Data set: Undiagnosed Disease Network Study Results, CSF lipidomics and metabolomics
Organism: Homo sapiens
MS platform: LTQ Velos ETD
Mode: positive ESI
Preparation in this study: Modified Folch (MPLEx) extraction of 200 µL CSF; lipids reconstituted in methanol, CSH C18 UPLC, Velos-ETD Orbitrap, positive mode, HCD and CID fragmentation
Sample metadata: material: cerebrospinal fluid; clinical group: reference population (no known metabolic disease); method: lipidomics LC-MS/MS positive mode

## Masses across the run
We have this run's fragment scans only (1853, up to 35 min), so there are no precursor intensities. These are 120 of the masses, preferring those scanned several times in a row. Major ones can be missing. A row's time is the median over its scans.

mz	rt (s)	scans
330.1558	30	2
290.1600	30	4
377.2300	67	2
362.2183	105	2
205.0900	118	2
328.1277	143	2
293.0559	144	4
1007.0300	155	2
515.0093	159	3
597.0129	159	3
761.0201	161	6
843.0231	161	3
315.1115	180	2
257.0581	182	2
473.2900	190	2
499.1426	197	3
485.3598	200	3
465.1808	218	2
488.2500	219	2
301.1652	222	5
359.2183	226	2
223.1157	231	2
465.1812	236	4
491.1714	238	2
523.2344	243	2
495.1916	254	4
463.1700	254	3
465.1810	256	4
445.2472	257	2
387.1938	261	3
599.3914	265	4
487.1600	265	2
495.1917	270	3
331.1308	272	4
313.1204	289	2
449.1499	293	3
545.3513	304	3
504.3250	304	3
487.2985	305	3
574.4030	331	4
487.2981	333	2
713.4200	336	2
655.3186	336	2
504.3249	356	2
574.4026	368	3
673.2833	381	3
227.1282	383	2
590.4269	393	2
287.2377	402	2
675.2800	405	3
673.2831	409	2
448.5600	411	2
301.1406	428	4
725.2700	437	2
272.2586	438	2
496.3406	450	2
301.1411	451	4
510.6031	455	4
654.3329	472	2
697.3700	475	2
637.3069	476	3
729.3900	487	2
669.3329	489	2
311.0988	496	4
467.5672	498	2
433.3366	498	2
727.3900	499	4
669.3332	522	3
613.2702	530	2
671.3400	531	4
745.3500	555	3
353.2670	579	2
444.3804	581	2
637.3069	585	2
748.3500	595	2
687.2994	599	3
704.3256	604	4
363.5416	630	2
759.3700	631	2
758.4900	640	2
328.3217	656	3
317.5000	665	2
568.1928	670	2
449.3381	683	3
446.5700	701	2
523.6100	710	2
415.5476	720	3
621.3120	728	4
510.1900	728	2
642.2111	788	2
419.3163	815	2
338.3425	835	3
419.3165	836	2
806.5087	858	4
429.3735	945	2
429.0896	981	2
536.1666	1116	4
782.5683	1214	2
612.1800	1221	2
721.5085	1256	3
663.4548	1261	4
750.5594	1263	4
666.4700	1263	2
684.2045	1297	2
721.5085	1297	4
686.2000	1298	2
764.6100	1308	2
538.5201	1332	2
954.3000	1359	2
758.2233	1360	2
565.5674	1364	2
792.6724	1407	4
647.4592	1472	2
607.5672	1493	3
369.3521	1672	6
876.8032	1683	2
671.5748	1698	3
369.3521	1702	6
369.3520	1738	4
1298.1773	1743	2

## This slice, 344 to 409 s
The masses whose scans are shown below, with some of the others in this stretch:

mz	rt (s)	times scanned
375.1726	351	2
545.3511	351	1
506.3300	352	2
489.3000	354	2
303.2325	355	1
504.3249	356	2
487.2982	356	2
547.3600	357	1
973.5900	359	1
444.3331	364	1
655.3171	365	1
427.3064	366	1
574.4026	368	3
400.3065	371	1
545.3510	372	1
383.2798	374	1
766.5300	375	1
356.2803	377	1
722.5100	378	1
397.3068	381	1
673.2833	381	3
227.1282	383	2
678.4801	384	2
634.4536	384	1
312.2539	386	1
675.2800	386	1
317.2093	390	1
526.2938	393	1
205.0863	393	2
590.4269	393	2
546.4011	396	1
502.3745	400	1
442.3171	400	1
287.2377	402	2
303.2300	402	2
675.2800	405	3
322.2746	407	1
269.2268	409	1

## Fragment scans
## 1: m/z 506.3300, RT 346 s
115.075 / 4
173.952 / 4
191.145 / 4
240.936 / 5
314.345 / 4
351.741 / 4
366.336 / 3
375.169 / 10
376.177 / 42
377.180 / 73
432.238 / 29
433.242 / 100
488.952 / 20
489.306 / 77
Best ion formula, uncertain: C29H47NO4P+. What was isolated is the M+2 isotope of that ion.

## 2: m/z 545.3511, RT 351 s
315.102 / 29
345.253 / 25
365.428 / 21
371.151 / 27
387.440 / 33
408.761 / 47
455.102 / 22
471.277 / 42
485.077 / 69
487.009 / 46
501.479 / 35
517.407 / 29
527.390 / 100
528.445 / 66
Best ion formula, uncertain: C31H50N2O4P+. This ion alone may not settle the call. Much of the strong signal is not assigned to this ion.

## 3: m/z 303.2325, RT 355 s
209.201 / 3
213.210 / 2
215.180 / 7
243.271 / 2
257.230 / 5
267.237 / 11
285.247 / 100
Best ion formula, uncertain: C20H31O2+. This scan alone may not settle the call. Much of the strong signal is not assigned to this ion.

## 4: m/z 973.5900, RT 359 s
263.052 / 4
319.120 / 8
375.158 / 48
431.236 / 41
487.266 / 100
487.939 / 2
Best ion formula, uncertain: C58H87O8P2+. This scan alone may not settle the call. (p = 0.80)

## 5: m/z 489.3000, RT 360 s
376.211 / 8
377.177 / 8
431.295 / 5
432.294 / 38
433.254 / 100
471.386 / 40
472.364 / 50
Best ion formula, uncertain: C29H44O4P+. What was isolated is the M+2 isotope of that ion.

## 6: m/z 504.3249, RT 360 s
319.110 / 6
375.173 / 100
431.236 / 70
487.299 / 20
Best ion formula, uncertain: C29H47NO4P+. (p = 0.59).
Annotated peaks:
- 487.299 C29H44O4P+
- 431.236 C25H36O4P+
- 375.173 C21H28O4P+
- 319.110 C17H20O4P+
Structure candidates for C29H43O4P [M+NH4]+, most likely first:
- CC(C)(C)c1cc2c(c(C(C)(C)C)c1)OP(=O)(O)Oc1c(cc(C(C)(C)C)cc1C(C)(C)C)C2 0.47
- not listed 0.53

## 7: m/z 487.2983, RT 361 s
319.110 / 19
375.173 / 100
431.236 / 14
Tentatively CC(C)(C)c1cc2c(c(C(C)(C)C)c1)OP(=O)(O)Oc1c(cc(C(C)(C)C)cc1C(C)(C)C)C2 (C29H43O4P, [M+H]+). (p = 0.54). Likely class: Organic phosphoric acids and derivatives.
Annotated peaks:
- 431.236 C25H36O4P+
- 375.173 C21H28O4P+
- 319.110 C17H20O4P+
Structure candidates for C29H43O4P [M+H]+, most likely first:
- CC(C)(C)c1cc2c(c(C(C)(C)C)c1)OP(=O)(O)Oc1c(cc(C(C)(C)C)cc1C(C)(C)C)C2 0.54
- CC(C)(C)c1ccc2c(C(C)(C)C)c1Cc1c(C(C)(C)C)ccc(c1C(C)(C)C)OP(=O)(O)O2 0.04
- COP1(=O)Oc2c(cc(C(C)(C)C)cc2C(C)(C)C)-c2cc(C(C)(C)C)cc(C(C)(C)C)c2O1 0.04
- CC(C)(C)c1cc2c(c(C(C)(C)C)c1)Cc1c(cc(C(C)(C)C)cc1C(C)(C)C)OP(=O)(O)O2 0.04
- not listed 0.34

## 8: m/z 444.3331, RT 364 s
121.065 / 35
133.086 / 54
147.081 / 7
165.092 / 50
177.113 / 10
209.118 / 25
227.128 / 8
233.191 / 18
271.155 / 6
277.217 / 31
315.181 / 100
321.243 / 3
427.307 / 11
[M+NH4]+ of C24H42O6, probably CC(C)(C)CC(C)(C)c1ccc(OCCOCCOCCOCCOCCO)cc1. (p = 0.71). Likely class: Benzene and substituted derivatives.
Annotated peaks:
- 427.307 C24H43O6+
- 315.181 C16H27O6+ (piece *c1ccc(OCCOCCOCCOCCOCCO)cc1)
- 271.155 C14H23O5+
- 233.191 C16H25O+ (piece *CCOc1ccc(C(C)(C)CC(C)(C)C)cc1)
- 227.128 C12H19O4+
- 209.118 C12H17O3+
- 165.092 C10H13O2+
- 147.081 C10H11O+
- 121.065 C8H9O+
Structure candidates for C24H42O6 [M+NH4]+, most likely first:
- CC(C)(C)CC(C)(C)c1ccc(OCCOCCOCCOCCOCCO)cc1 0.71
- CCCCCC(C)(C)c1ccc(OCCOCCOCCOCCOCCO)cc1 0.04
- not listed 0.25

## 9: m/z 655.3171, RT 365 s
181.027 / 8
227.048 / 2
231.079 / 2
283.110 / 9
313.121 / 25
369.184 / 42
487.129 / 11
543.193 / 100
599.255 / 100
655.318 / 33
Mass differences fit C4H8 to 599.255. Formula candidates: C40H44N2NaO5+ 0.18. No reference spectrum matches.

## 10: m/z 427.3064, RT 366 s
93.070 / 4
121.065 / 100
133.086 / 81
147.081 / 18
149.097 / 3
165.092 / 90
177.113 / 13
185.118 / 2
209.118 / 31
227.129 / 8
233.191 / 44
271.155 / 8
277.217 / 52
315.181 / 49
Appears at about the same time as scan 8, and together they fit one molecule, C24H42O6, as [M+NH4]+ there and [M+H]+ here. Tentatively CC(C)(C)CC(C)(C)c1ccc(OCCOCCOCCOCCOCCO)cc1 (C24H42O6, [M+H]+). (p = 0.69). Likely class: Benzene and substituted derivatives.
Annotated peaks:
- 315.181 C16H27O6+
- 277.217 C18H29O2+
- 271.155 C14H23O5+
- 233.191 C16H25O+
- 227.129 C12H19O4+
- 209.118 C12H17O3+
- 165.092 C10H13O2+
- 147.081 C10H11O+
- 121.065 C8H9O+
- 93.070 C7H9+
Structure candidates for C24H42O6 [M+H]+, most likely first:
- CC(C)(C)CC(C)(C)c1ccc(OCCOCCOCCOCCOCCO)cc1 0.69
- CCCCCC(C)(C)c1ccc(OCCOCCOCCOCCOCCO)cc1 0.04
- not listed 0.27

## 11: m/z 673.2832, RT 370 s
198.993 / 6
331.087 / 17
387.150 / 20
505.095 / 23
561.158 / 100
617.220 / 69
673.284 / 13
Mass differences fit C4H8 to 617.220. Formula candidates: C35H45O13+ 0.27. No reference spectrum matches.

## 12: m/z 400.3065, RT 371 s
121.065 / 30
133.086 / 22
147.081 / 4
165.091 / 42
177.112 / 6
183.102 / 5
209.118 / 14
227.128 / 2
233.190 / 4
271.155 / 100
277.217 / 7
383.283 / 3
Ion formula C22H42NO5+; adduct and structure open. (p = 1.00).
Annotated peaks:
- 271.155 C14H23O5+
- 209.118 C12H17O3+
- 183.102 C10H15O3+
- 165.091 C10H13O2+
- 147.081 C10H11O+
- 121.065 C8H9O+

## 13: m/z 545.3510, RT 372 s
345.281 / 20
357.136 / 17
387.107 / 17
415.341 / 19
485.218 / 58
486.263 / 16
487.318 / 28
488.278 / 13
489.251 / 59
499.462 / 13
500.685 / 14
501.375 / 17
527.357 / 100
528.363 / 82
Best ion formula, uncertain: C31H50N2O4P+. This ion alone may not settle the call.

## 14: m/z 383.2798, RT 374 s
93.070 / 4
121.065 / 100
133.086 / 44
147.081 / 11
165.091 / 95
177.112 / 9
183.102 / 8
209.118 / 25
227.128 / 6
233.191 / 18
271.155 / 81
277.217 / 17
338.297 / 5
[M+H]+ of C22H38O5, probably Triton X-45(n=4), CC(C)(C)CC(C)(C)c1ccc(OCCOCCOCCOCCO)cc1. (p = 0.75). Likely class: Benzene and substituted derivatives.
Annotated peaks:
- 277.217 C18H29O2+ (piece *CCOCCOc1ccc(C(C)(C)CC(C)(C)C)cc1)
- 271.155 C14H23O5+ (piece *c1ccc(OCCOCCOCCOCCO)cc1)
- 233.191 C16H25O+ (piece *CCOc1ccc(C(C)(C)CC(C)(C)C)cc1)
- 227.128 C12H19O4+
- 209.118 C12H17O3+
- 183.102 C10H15O3+
- 165.091 C10H13O2+
- 147.081 C10H11O+
- 121.065 C8H9O+
Structure candidates for C22H38O5 [M+H]+, most likely first:
- Triton X-45(n=4), CC(C)(C)CC(C)(C)c1ccc(OCCOCCOCCOCCO)cc1 0.75
- not listed 0.25

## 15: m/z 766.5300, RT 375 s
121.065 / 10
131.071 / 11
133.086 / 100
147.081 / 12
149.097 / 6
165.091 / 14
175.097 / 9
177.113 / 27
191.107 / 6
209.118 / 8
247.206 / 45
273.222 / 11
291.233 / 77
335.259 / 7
[M+NH4]+ of C39H72O13; a weak lead is CCCCCCCCCc1ccc(OCCOCCOCCOCCOCCOCCOCCOCCOCCOCCOCCOCCO)cc1 or something close to it. (p = 0.53). Likely class: Phenol ethers.
Annotated peaks:
- 335.259 C21H35O3+
- 291.233 C19H31O2+
- 273.222 C19H29O+
- 247.206 C17H27O+
- 209.118 C12H17O3+
- 191.107 C12H15O2+
- 177.113 C8H17O4+
- 175.097 C8H15O4+
- 165.091 C10H13O2+
- 149.097 C10H13O+
- 147.081 C10H11O+
- 133.086 C6H13O3+
- 131.071 C6H11O3+
- 121.065 C8H9O+
Structure candidates for C39H72O13 [M+NH4]+, most likely first:
- CCCCCCCCCc1ccc(OCCOCCOCCOCCOCCOCCOCCOCCOCCOCCOCCOCCO)cc1 0.36
- CCC(C)CCC(CC)c1ccc(OCCOCCOCCOCCOCCOCCOCCOCCOCCOCCOCCOCCO)cc1 0.04
- CCCCCCC(C)(C)c1ccc(OCCOCCOCCOCCOCCOCCOCCOCCOCCOCCOCCOCCO)cc1 0.03
- not listed 0.57

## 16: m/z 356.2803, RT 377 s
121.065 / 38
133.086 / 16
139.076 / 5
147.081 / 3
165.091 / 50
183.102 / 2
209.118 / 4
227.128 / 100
[M+NH4]+ of C20H34O4; a weak lead is CC(C)(C)CC(C)(C)c1ccc(OCCOCCOCCO)cc1 or something close to it. (p = 0.52). Likely class: Benzene and substituted derivatives.
Annotated peaks:
- 227.128 C12H19O4+
- 165.091 C10H13O2+
- 139.076 C8H11O2+
- 121.065 C8H9O+
Structure candidates for C20H34O4 [M+NH4]+, most likely first:
- CC(C)(C)CC(C)(C)c1ccc(OCCOCCOCCO)cc1 0.41
- CCCCCC(C)(C)c1ccc(OCCOCCOCCO)cc1 0.06
- not listed 0.53

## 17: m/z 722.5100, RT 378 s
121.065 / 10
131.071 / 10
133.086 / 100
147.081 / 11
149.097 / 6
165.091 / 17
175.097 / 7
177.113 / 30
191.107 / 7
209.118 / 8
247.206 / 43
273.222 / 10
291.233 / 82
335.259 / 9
[M+NH4]+ of C37H68O12; a weak lead is CCCCCCCCCc1ccc(OCCOCCOCCOCCOCCOCCOCCOCCOCCOCCOCCO)cc1 or something close to it. (p = 0.53). Likely class: Phenol ethers.
Annotated peaks:
- 335.259 C21H35O3+
- 291.233 C19H31O2+
- 273.222 C19H29O+
- 247.206 C17H27O+
- 209.118 C12H17O3+
- 191.107 C12H15O2+
- 177.113 C8H17O4+
- 175.097 C8H15O4+
- 165.091 C10H13O2+
- 149.097 C10H13O+
- 147.081 C10H11O+
- 133.086 C6H13O3+
- 131.071 C6H11O3+
- 121.065 C8H9O+
Structure candidates for C37H68O12 [M+NH4]+, most likely first:
- CCCCCCCCCc1ccc(OCCOCCOCCOCCOCCOCCOCCOCCOCCOCCOCCO)cc1 0.39
- CCCCCCC(C)(C)c1ccc(OCCOCCOCCOCCOCCOCCOCCOCCOCCOCCOCCO)cc1 0.05
- CCC(C)CCC(CC)c1ccc(OCCOCCOCCOCCOCCOCCOCCOCCOCCOCCOCCO)cc1 0.05
- CCCCCC(C)(CC)c1ccc(OCCOCCOCCOCCOCCOCCOCCOCCOCCOCCOCCO)cc1 0.04
- not listed 0.47

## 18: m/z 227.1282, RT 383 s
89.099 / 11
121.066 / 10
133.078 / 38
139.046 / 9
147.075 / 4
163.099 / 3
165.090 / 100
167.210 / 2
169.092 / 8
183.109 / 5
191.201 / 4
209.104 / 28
Ion formula C12H19O4+; adduct and structure open. This scan alone may not settle the call.

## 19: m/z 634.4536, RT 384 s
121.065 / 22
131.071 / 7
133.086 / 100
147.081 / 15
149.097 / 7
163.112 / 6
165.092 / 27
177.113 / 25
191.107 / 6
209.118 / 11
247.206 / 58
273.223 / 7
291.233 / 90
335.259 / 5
Tentatively Nonoxynol-9, CCCCCCCCCc1ccc(OCCOCCOCCOCCOCCOCCOCCOCCOCCO)cc1 (C33H60O10, [M+NH4]+). (p = 0.52). Likely class: Phenol ethers.
Annotated peaks:
- 335.259 C21H35O3+
- 291.233 C19H31O2+
- 273.223 C19H29O+
- 247.206 C17H27O+
- 209.118 C12H17O3+
- 191.107 C12H15O2+
- 177.113 C8H17O4+
- 165.092 C10H13O2+
- 163.112 C11H15O+
- 149.097 C10H13O+
- 147.081 C10H11O+
- 133.086 C6H13O3+
- 131.071 C6H11O3+
- 121.065 C8H9O+
Structure candidates for C33H60O10 [M+NH4]+, most likely first:
- Nonoxynol-9, CCCCCCCCCc1ccc(OCCOCCOCCOCCOCCOCCOCCOCCOCCO)cc1 0.52
- CCC(C)CCC(CC)c1ccc(OCCOCCOCCOCCOCCOCCOCCOCCOCCO)cc1 0.07
- CCC(C)CC(C)(CC)c1ccc(OCCOCCOCCOCCOCCOCCOCCOCCOCCO)cc1 0.06
- CCCCCCC(C)(C)c1ccc(OCCOCCOCCOCCOCCOCCOCCOCCOCCO)cc1 0.05
- not listed 0.30

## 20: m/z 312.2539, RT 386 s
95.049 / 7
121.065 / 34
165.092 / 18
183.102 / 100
Tentatively NP-40, CC(C)(C)CC(C)(C)c1ccc(OCCOCCO)cc1 (C18H30O3, [M+NH4]+). (p = 0.50).
Annotated peaks:
- 183.102 C10H15O3+
- 165.092 C10H13O2+
- 121.065 C8H9O+
- 95.049 C6H7O+
Structure candidates for C18H30O3 [M+NH4]+, most likely first:
- NP-40, CC(C)(C)CC(C)(C)c1ccc(OCCOCCO)cc1 0.50
- not listed 0.50

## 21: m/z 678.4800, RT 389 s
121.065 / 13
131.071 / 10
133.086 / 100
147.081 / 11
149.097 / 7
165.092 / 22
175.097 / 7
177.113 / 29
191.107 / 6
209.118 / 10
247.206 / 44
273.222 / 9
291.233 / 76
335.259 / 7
[M+NH4]+ of C35H64O11; a weak lead is CCCCCCCCCc1ccc(OCCOCCOCCOCCOCCOCCOCCOCCOCCOCCO)cc1 or something close to it. (p = 0.53). Likely class: Phenol ethers.
Annotated peaks:
- 335.259 C21H35O3+
- 291.233 C19H31O2+
- 273.222 C19H29O+
- 247.206 C17H27O+
- 209.118 C12H17O3+
- 191.107 C12H15O2+
- 177.113 C8H17O4+
- 175.097 C8H15O4+
- 165.092 C10H13O2+
- 149.097 C10H13O+
- 147.081 C10H11O+
- 133.086 C6H13O3+
- 131.071 C6H11O3+
- 121.065 C8H9O+
Structure candidates for C35H64O11 [M+NH4]+, most likely first:
- CCCCCCCCCc1ccc(OCCOCCOCCOCCOCCOCCOCCOCCOCCOCCO)cc1 0.34
- CC(C)CC(C)CC(C)c1ccc(OCCOCCOCCOCCOCCOCCOCCOCCOCCOCCO)cc1 0.06
- CCC(C)CCC(CC)c1ccc(OCCOCCOCCOCCOCCOCCOCCOCCOCCOCCO)cc1 0.06
- CCCCCCC(C)(C)c1ccc(OCCOCCOCCOCCOCCOCCOCCOCCOCCOCCO)cc1 0.04
- CC(C)CCCCCCc1ccc(OCCOCCOCCOCCOCCOCCOCCOCCOCCOCCO)cc1 0.03
- not listed 0.47

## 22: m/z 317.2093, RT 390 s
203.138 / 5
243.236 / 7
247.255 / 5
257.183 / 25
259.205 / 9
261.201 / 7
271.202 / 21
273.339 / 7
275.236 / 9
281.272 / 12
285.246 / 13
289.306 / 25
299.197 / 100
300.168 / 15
Comes out with scan 20, and the two masses fit one molecule, C18H30O3, as [M+NH4]+ there and [M+Na]+ here. Tentatively NP-40, CC(C)(C)CC(C)(C)c1ccc(OCCOCCO)cc1 (C18H30O3, [M+Na]+). This ion alone may not settle the call. (p = 0.69).
Annotated peaks:
- 299.197 C18H28NaO2+
- 271.202 C17H28NaO+

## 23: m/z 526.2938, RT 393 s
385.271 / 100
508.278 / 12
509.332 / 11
Tentatively the lipid LPE 22:6 (C27H44NO7P, [M+H]+).

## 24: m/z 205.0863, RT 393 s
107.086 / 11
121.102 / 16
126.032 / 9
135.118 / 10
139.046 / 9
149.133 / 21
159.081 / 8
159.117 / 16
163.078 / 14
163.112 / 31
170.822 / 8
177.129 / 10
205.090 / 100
Best ion formula, uncertain: C12H13O3+. This scan alone may not settle the call.

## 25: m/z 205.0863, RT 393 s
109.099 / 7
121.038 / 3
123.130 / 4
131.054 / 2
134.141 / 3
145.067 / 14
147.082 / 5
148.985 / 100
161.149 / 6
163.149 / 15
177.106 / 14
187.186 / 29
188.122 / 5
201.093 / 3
Best ion formula, uncertain: C12H13O3+. This scan alone may not settle the call. Much of the strong signal is not assigned to this ion.

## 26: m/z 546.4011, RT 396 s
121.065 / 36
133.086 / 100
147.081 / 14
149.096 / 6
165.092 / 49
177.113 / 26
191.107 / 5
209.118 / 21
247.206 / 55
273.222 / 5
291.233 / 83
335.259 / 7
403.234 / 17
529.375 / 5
[M+NH4]+ of C29H52O8; a weak lead is CCCCCCCCCc1ccc(OCCOCCOCCOCCOCCOCCOCCO)cc1 or something close to it. (p = 0.51).
Annotated peaks:
- 529.375 C29H53O8+
- 403.234 C20H35O8+
- 291.233 C19H31O2+
- 273.222 C19H29O+
- 247.206 C17H27O+
- 209.118 C12H17O3+
- 191.107 C12H15O2+
- 165.092 C10H13O2+
- 149.096 C10H13O+
- 147.081 C10H11O+
- 121.065 C8H9O+
Structure candidates for C29H52O8 [M+NH4]+, most likely first:
- CCCCCCCCCc1ccc(OCCOCCOCCOCCOCCOCCOCCO)cc1 0.21
- CCCCCCC(C)(C)c1ccc(OCCOCCOCCOCCOCCOCCOCCO)cc1 0.17
- not listed 0.62

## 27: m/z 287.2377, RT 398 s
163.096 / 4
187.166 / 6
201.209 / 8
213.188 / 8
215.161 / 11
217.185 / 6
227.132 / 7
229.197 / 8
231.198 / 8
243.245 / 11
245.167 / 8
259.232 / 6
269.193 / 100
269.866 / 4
Ion formula C20H31O+; adduct and structure open. This scan alone may not settle the call. Much of the strong signal is not assigned to this ion.

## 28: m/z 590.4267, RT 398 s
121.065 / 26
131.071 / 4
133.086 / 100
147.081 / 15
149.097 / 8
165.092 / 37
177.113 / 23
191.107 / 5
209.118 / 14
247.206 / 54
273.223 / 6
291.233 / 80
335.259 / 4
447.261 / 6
[M+NH4]+ of C31H56O9; a weak lead is CCCCCCCCCc1ccc(OCCOCCOCCOCCOCCOCCOCCOCCO)cc1 or something close to it. (p = 0.52).
Annotated peaks:
- 447.261 C22H39O9+
- 291.233 C19H31O2+
- 273.223 C19H29O+
- 247.206 C17H27O+
- 209.118 C12H17O3+
- 191.107 C12H15O2+
- 165.092 C10H13O2+
- 149.097 C10H13O+
- 147.081 C10H11O+
- 131.071 C6H11O3+
- 121.065 C8H9O+
Structure candidates for C31H56O9 [M+NH4]+, most likely first:
- CCCCCCCCCc1ccc(OCCOCCOCCOCCOCCOCCOCCOCCO)cc1 0.32
- CCCCCCC(C)(C)c1ccc(OCCOCCOCCOCCOCCOCCOCCOCCO)cc1 0.06
- CCC(C)CCC(CC)c1ccc(OCCOCCOCCOCCOCCOCCOCCOCCO)cc1 0.04
- CCCCC(CCCC)c1ccc(OCCOCCOCCOCCOCCOCCOCCOCCO)cc1 0.04
- CCCCCC(C)(CC)c1ccc(OCCOCCOCCOCCOCCOCCOCCOCCO)cc1 0.03
- not listed 0.51

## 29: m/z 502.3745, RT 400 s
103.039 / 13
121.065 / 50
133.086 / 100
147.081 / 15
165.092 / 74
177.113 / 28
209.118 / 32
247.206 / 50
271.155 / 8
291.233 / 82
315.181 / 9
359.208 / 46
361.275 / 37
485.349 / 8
[M+NH4]+ of C27H48O7; a weak lead is CCCCCCCCCc1ccc(OCCOCCOCCOCCOCCOCCO)cc1 or something close to it. (p = 0.51). Likely class: Benzene and substituted derivatives.
Annotated peaks:
- 485.349 C27H49O7+
- 359.208 C18H31O7+
- 315.181 C16H27O6+
- 271.155 C14H23O5+
- 247.206 C17H27O+
- 209.118 C12H17O3+
- 165.092 C10H13O2+
- 147.081 C10H11O+
- 121.065 C8H9O+
- 103.039 C4H7O3+
Structure candidates for C27H48O7 [M+NH4]+, most likely first:
- CCCCCCCCCc1ccc(OCCOCCOCCOCCOCCOCCO)cc1 0.37
- CCCCCCC(C)(C)c1ccc(OCCOCCOCCOCCOCCOCCO)cc1 0.29
- CCC(C)CCC(CC)c1ccc(OCCOCCOCCOCCOCCOCCO)cc1 0.04
- not listed 0.30

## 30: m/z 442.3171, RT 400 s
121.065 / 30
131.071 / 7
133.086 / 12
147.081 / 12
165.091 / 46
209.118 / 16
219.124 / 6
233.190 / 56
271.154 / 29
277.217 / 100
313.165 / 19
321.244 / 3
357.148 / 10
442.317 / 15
C24H44NO6+; most likely C24H40O6 as [M+NH4]+. No structure assigned. (p = 0.97). Likely class: Benzene and substituted derivatives.
Annotated peaks:
- 442.317 C24H44NO6+ precursor
- 313.165 C16H25O6+
- 277.217 C18H29O2+
- 271.154 C14H23O5+
- 233.190 C16H25O+
- 219.124 C10H19O5+
- 209.118 C12H17O3+
- 165.091 C10H13O2+
- 147.081 C10H11O+
- 131.071 C6H11O3+
- 121.065 C8H9O+

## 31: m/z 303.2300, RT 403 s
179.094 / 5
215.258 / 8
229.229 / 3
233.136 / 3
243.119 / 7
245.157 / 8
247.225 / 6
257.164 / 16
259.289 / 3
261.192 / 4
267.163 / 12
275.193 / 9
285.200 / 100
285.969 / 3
Best ion formula, uncertain: C20H31O2+. This scan alone may not settle the call. Much of the strong signal is not assigned to this ion.

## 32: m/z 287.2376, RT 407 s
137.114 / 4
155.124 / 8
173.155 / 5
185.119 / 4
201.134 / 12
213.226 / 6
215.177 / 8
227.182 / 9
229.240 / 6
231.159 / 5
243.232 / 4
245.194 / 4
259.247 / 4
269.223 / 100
Best ion formula, uncertain: C20H31O+.

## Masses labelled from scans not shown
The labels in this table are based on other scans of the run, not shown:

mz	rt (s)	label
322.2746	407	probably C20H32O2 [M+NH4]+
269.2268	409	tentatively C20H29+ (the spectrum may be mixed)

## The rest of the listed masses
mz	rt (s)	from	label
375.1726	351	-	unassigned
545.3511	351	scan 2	tentatively C31H50N2O4P+ (the spectrum may be mixed)
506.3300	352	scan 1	perhaps an isotope peak of C29H47NO4P+
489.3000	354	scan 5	perhaps an isotope peak of C29H44O4P+
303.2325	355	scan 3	tentatively C20H31O2+ (the spectrum may be mixed)
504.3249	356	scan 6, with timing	probably [M+NH4]+ of the molecule that gives 487.2982 (C29H43O4P), usually a lab contaminant
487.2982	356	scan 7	tentatively CC(C)(C)c1cc2c(c(C(C)(C)C)c1)OP(=O)(O)Oc1c(cc(C(C)(C)C)cc1C(C)(C)C)C2, C29H43O4P [M+H]+, usually a lab contaminant
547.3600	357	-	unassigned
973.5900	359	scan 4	tentatively C58H87O8P2+
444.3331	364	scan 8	likely CC(C)(C)CC(C)(C)c1ccc(OCCOCCOCCOCCOCCO)cc1, C24H42O6 [M+NH4]+, usually a lab contaminant
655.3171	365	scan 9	unassigned
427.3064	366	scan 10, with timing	probably [M+H]+ of the molecule that gives 444.3331 (likely CC(C)(C)CC(C)(C)c1ccc(OCCOCCOCCOCCOCCO)cc1), usually a lab contaminant
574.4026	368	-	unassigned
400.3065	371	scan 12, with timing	probably [M+NH4]+ of the molecule that gives 383.2798 (likely Triton X-45(n=4)), usually a lab contaminant
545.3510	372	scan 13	tentatively C31H50N2O4P+
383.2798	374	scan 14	likely Triton X-45(n=4), C22H38O5 [M+H]+, usually a lab contaminant
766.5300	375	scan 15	tentatively CCCCCCCCCc1ccc(OCCOCCOCCOCCOCCOCCOCCOCCOCCOCCOCCOCCO)cc1 or an isomer, C39H72O13 [M+NH4]+, usually a lab contaminant
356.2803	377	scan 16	tentatively CC(C)(C)CC(C)(C)c1ccc(OCCOCCOCCO)cc1 or an isomer, C20H34O4 [M+NH4]+, usually a lab contaminant
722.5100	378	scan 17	tentatively CCCCCCCCCc1ccc(OCCOCCOCCOCCOCCOCCOCCOCCOCCOCCOCCO)cc1 or an isomer, C37H68O12 [M+NH4]+, usually a lab contaminant
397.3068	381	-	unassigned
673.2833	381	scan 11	unassigned
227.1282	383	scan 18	probably C12H19O4+
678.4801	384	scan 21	tentatively CCCCCCCCCc1ccc(OCCOCCOCCOCCOCCOCCOCCOCCOCCOCCO)cc1 or an isomer, C35H64O11 [M+NH4]+, usually a lab contaminant
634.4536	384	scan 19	tentatively Nonoxynol-9, C33H60O10 [M+NH4]+, usually a lab contaminant
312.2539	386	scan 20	tentatively NP-40, C18H30O3 [M+NH4]+, usually a lab contaminant
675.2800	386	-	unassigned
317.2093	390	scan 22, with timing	probably [M+Na]+ of the molecule that gives 312.2539 (tentatively NP-40), usually a lab contaminant
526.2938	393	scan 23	tentatively LPE 22:6, C27H44NO7P [M+H]+
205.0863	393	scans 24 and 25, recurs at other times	tentatively C12H13O3+ (perhaps background, or a peak's tail)
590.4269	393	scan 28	tentatively CCCCCCCCCc1ccc(OCCOCCOCCOCCOCCOCCOCCOCCO)cc1 or an isomer, C31H56O9 [M+NH4]+, usually a lab contaminant
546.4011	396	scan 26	tentatively CCCCCCCCCc1ccc(OCCOCCOCCOCCOCCOCCOCCO)cc1 or an isomer, C29H52O8 [M+NH4]+, usually a lab contaminant
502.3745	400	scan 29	tentatively CCCCCCCCCc1ccc(OCCOCCOCCOCCOCCOCCO)cc1 or an isomer, C27H48O7 [M+NH4]+, usually a lab contaminant
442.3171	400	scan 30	probably C24H40O6 [M+NH4]+
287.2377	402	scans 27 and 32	probably C20H31O+ (the spectrum may be mixed)
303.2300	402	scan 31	tentatively C20H31O2+ (the spectrum may be mixed)
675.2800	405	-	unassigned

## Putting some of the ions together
- At 356 s, 2 masses probably come from one molecule, tentatively CC(C)(C)c1cc2c(c(C(C)(C)C)c1)OP(=O)(O)Oc1c(cc(C(C)(C)C)cc1C(C)(C)C)C2 (C29H43O4P), usually a lab contaminant: 487.2982 [M+H]+ and 504.3249 [M+NH4]+.
- At 364 s, 2 masses probably come from one molecule, likely CC(C)(C)CC(C)(C)c1ccc(OCCOCCOCCOCCOCCO)cc1 (C24H42O6), usually a lab contaminant: 444.3331 [M+NH4]+ and 427.3064 [M+H]+.
- At 374 s, 2 masses probably come from one molecule, likely Triton X-45(n=4) (C22H38O5), usually a lab contaminant: 383.2798 [M+H]+ and 400.3065 [M+NH4]+.
- At 386 s, 2 masses probably come from one molecule, tentatively NP-40 (C18H30O3), usually a lab contaminant: 312.2539 [M+NH4]+ and 317.2093 [M+Na]+.